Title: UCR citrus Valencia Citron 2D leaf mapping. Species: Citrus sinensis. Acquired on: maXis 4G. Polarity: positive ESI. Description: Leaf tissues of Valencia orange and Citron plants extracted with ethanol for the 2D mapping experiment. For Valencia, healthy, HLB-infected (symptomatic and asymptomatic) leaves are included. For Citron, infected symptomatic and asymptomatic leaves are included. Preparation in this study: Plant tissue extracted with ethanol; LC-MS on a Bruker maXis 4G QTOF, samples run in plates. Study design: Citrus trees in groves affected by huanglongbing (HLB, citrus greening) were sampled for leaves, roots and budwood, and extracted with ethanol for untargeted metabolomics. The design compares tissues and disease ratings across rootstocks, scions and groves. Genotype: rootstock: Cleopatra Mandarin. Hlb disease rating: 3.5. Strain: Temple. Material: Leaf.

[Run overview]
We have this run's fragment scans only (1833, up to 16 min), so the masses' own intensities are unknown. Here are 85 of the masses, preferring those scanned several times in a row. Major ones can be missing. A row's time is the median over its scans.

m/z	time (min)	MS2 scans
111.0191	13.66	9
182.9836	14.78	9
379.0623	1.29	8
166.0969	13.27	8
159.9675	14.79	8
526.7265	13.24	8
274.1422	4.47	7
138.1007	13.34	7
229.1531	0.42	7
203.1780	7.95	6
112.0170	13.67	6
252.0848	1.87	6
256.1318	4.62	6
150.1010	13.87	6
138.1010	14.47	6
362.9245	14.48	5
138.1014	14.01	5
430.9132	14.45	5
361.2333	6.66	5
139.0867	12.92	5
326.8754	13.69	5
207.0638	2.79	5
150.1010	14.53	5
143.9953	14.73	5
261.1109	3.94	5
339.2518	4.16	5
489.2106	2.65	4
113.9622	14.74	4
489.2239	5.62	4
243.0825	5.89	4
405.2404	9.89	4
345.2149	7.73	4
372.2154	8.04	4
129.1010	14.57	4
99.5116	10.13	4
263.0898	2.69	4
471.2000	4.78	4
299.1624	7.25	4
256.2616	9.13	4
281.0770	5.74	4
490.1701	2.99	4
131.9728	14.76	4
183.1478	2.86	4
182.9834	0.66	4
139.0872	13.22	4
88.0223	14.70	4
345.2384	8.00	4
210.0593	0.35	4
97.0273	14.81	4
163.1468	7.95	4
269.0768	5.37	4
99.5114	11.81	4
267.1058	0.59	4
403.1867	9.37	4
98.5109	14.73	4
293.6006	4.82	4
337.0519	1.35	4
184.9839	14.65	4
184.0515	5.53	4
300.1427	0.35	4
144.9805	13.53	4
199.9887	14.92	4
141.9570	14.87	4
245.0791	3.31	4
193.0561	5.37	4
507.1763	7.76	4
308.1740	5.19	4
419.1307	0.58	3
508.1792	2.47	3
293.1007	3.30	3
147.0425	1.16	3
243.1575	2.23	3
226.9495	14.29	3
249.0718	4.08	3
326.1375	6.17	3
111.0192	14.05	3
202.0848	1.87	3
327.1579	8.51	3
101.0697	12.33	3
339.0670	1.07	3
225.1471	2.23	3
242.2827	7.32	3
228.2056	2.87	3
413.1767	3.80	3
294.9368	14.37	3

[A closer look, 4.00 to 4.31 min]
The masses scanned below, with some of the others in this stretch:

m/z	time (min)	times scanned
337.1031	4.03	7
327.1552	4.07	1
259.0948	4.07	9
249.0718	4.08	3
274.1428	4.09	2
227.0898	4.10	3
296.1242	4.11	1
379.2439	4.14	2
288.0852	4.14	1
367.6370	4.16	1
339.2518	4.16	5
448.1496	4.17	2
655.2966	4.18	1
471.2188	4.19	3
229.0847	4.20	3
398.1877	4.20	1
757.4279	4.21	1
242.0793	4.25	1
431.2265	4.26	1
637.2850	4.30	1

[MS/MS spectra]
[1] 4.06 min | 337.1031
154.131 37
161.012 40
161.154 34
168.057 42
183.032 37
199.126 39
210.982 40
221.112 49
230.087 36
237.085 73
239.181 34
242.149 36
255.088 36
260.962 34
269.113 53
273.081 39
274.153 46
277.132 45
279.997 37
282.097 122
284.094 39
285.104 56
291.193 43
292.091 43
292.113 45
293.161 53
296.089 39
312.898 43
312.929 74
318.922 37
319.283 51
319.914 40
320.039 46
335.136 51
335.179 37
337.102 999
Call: Best ion formula, uncertain: C18H18NaO5+. This scan alone may not settle the call.

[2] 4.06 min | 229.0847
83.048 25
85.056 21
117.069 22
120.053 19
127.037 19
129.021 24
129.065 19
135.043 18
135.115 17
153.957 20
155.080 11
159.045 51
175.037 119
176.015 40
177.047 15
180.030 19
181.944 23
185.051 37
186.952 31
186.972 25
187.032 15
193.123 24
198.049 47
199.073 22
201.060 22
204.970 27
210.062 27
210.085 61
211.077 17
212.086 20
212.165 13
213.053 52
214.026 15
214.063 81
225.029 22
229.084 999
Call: The ion is C14H13O3+.

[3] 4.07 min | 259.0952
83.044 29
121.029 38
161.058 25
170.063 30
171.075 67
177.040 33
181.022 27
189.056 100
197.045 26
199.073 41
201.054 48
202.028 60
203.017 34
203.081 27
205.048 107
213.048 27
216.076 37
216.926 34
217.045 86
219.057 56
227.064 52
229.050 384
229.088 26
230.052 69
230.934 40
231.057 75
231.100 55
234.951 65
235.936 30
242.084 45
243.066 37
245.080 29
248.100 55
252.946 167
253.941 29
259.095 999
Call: The ion is C15H15O4+.

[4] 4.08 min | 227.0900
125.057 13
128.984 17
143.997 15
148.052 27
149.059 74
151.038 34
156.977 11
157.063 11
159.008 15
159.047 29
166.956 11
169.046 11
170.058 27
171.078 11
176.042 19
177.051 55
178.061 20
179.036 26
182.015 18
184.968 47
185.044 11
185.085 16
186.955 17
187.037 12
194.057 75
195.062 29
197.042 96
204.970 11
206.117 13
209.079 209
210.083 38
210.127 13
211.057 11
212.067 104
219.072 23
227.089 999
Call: The ion is C11H15O5+. This scan alone may not settle the call.

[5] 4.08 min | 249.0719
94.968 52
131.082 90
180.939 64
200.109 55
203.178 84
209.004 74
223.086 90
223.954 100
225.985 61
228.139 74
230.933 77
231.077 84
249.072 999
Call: The ion is C11H14NaO5+. This ion alone may not settle the call.

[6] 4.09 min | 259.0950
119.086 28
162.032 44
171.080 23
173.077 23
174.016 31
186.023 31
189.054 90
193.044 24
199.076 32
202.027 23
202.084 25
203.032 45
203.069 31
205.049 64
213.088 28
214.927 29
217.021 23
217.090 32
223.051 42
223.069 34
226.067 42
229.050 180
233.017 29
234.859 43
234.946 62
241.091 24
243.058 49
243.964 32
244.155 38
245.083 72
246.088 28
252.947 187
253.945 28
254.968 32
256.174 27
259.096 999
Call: Losses from the precursor: C4H8 to 203.032.

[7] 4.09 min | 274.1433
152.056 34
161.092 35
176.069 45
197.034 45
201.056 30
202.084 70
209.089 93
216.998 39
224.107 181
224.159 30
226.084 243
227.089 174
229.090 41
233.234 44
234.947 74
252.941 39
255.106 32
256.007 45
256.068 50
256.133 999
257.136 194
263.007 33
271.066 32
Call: The ion is C16H20NO3+. This scan alone may not settle the call.

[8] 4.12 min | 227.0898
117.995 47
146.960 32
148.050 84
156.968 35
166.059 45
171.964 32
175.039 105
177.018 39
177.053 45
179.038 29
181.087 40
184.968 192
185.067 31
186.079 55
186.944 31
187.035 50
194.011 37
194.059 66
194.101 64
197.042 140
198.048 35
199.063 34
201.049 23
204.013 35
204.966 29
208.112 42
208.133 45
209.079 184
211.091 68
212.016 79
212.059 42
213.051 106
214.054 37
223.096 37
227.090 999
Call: Best ion formula, uncertain: C11H15O5+.

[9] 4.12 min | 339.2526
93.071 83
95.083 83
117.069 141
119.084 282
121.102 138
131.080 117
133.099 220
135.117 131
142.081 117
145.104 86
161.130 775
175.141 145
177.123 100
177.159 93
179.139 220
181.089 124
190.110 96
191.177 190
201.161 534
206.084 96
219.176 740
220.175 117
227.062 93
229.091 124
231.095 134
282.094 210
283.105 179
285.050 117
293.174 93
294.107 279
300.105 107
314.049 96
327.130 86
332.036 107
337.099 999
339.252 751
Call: Low-mass fragments fit 161.130 C12H17+, 133.099 C10H13+, 131.080 C5H11N2O2+, 119.084 C9H11+, 117.069 C9H9+.

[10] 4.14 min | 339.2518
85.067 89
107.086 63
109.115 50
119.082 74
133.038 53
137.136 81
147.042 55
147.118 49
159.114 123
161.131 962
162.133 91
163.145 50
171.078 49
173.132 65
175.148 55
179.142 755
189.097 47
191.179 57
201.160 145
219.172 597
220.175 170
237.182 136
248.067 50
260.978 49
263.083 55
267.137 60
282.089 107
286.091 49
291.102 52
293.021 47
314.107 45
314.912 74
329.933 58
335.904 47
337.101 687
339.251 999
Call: The ion is C20H35O4+. This scan alone may not settle the call.
Peak assignments:
  339.251: C20H35O4+ precursor
  237.182: C15H25O2+
  219.172: C15H23O+
  179.142: C12H19O+
  171.078: C12H11O+
  161.131: C12H17+
  147.042: C9H7O2+

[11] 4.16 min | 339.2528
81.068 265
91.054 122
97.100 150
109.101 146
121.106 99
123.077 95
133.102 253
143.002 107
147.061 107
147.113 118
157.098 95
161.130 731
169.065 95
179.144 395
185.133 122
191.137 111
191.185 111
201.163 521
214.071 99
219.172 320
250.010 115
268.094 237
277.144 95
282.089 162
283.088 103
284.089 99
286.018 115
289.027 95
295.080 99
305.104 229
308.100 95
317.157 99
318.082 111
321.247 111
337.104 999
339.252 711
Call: Low-mass fragments fit 109.101 C8H13+, 97.100 C7H13+, 91.054 C7H7+.

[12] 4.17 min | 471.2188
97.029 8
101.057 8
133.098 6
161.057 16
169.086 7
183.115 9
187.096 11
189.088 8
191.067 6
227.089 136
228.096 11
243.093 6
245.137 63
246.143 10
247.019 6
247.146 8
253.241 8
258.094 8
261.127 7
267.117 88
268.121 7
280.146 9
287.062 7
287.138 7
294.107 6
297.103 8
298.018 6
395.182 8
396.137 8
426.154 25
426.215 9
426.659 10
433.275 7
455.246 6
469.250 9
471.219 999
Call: Best ion formula, uncertain: C21H36NaO10+.
Peak assignments:
  471.219: C21H36NaO10+ precursor
  267.117: C12H20NaO5+
  247.146: C19H19+
  245.137: C12H21O5+
  227.089: C11H15O5+
  191.067: C9H12NaO3+
  189.088: C10H14NaO2+
  183.115: C14H15+
  161.057: C8H10NaO2+
Structure candidates for C21H36O10 [M+Na]+, most likely first:
  CC(O)COC(=O)CCCCC(=O)OCC(C)OC(=O)CCCCC(=O)OCC(C)O (in silico) 8%
  CC(COC(=O)CCCCC(=O)OCCCO)OC(=O)CCCCC(=O)OCCCO (in silico) 4%
  not listed 88%

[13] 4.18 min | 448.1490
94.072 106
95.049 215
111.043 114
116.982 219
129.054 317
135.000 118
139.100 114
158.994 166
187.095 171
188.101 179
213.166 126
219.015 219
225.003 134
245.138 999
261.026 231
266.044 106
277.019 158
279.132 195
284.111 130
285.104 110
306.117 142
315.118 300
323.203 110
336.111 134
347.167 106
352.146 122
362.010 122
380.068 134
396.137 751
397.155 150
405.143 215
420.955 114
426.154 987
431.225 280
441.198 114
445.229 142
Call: Losses from the precursor: HNCO to 405.143. Low-mass fragments fit 111.043 C6H7O2+, 95.049 C6H7O+.

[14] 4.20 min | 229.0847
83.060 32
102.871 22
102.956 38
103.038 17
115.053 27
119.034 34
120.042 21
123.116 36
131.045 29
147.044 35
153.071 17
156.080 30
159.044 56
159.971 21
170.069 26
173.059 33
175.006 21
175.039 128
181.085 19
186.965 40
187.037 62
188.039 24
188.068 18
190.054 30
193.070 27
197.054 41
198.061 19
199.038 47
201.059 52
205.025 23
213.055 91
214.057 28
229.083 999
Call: Best ion formula, uncertain: C14H13O3+.

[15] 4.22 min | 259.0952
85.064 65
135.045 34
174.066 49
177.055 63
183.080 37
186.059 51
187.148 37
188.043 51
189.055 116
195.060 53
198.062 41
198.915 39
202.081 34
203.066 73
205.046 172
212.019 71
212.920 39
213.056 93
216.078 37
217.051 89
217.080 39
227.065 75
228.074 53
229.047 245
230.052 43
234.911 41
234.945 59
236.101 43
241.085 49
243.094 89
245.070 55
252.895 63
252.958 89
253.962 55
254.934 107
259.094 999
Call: Best ion formula, uncertain: C15H15O4+.

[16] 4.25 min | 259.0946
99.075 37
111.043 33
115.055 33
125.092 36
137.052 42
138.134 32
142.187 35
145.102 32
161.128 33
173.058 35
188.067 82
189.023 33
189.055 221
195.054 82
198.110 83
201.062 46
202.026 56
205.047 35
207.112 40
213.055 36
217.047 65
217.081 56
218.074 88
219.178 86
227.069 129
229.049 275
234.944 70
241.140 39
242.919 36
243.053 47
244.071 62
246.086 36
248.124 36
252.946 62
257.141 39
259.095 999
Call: Best ion formula, uncertain: C15H15O4+.

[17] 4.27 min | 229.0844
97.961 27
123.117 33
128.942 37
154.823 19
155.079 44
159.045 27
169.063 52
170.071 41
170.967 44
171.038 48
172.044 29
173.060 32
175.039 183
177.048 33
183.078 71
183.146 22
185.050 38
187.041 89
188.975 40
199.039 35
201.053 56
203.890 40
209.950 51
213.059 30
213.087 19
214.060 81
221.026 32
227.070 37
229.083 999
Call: The ion is C14H13O3+.

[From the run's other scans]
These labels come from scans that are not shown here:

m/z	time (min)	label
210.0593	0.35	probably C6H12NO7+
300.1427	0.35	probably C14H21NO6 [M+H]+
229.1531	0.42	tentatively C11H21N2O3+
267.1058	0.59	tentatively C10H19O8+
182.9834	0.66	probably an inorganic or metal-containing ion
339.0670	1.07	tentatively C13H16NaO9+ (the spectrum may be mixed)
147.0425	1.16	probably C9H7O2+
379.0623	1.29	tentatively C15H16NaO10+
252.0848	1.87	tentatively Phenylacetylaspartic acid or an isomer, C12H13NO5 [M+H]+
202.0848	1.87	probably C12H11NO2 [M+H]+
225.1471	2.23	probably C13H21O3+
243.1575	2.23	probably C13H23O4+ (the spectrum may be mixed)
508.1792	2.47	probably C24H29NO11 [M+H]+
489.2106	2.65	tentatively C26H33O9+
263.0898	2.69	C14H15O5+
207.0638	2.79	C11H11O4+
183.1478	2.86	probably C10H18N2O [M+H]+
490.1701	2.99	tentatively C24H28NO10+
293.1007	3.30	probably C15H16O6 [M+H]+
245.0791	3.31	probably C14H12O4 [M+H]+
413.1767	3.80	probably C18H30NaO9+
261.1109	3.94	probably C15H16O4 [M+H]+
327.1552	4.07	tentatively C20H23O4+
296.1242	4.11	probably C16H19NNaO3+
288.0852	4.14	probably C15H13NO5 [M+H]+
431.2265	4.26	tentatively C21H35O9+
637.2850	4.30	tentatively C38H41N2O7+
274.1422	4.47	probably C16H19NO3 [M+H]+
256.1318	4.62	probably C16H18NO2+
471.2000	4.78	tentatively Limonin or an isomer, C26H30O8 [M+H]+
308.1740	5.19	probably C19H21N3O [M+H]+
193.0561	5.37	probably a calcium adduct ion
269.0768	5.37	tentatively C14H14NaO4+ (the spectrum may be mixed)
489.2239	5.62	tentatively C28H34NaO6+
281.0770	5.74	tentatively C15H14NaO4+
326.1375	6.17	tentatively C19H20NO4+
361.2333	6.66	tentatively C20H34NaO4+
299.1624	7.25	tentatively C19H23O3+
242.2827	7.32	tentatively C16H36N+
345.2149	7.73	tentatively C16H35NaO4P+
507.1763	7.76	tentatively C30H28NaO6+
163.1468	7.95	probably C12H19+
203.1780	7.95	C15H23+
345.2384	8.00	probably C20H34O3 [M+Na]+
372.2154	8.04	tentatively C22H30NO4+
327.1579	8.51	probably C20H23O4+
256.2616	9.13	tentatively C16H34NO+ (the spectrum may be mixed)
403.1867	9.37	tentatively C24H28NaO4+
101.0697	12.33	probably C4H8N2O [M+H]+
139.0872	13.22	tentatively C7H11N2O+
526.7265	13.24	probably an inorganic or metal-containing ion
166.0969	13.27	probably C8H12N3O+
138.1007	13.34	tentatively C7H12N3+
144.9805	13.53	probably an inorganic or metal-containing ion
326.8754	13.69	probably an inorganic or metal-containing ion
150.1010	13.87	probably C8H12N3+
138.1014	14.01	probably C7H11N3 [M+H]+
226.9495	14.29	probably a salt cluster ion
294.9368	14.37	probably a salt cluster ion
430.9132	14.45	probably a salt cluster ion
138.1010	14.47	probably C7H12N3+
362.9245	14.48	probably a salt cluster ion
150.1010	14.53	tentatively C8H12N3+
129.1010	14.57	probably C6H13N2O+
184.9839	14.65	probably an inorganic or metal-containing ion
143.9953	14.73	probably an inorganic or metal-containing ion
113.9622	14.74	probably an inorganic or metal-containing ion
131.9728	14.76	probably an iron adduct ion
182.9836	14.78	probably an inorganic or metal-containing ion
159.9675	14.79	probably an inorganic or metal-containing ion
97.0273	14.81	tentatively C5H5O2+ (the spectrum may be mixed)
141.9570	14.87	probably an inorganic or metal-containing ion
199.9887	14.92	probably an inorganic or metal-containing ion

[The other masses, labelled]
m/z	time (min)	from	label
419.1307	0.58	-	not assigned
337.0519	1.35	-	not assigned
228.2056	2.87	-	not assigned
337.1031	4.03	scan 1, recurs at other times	tentatively C18H18NaO5+ (perhaps background, or a peak's tail)
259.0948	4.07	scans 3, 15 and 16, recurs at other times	probably C15H15O4+ (perhaps background, or a peak's tail)
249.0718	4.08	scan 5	probably C11H14NaO5+
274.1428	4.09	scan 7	probably C16H20NO3+
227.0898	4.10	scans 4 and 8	probably C11H15O5+
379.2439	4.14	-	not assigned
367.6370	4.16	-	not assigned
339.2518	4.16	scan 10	probably C20H35O4+
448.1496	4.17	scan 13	not assigned
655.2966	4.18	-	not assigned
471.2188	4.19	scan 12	tentatively C21H36NaO10+
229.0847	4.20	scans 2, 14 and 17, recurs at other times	probably C14H13O3+ (perhaps background, or a peak's tail)
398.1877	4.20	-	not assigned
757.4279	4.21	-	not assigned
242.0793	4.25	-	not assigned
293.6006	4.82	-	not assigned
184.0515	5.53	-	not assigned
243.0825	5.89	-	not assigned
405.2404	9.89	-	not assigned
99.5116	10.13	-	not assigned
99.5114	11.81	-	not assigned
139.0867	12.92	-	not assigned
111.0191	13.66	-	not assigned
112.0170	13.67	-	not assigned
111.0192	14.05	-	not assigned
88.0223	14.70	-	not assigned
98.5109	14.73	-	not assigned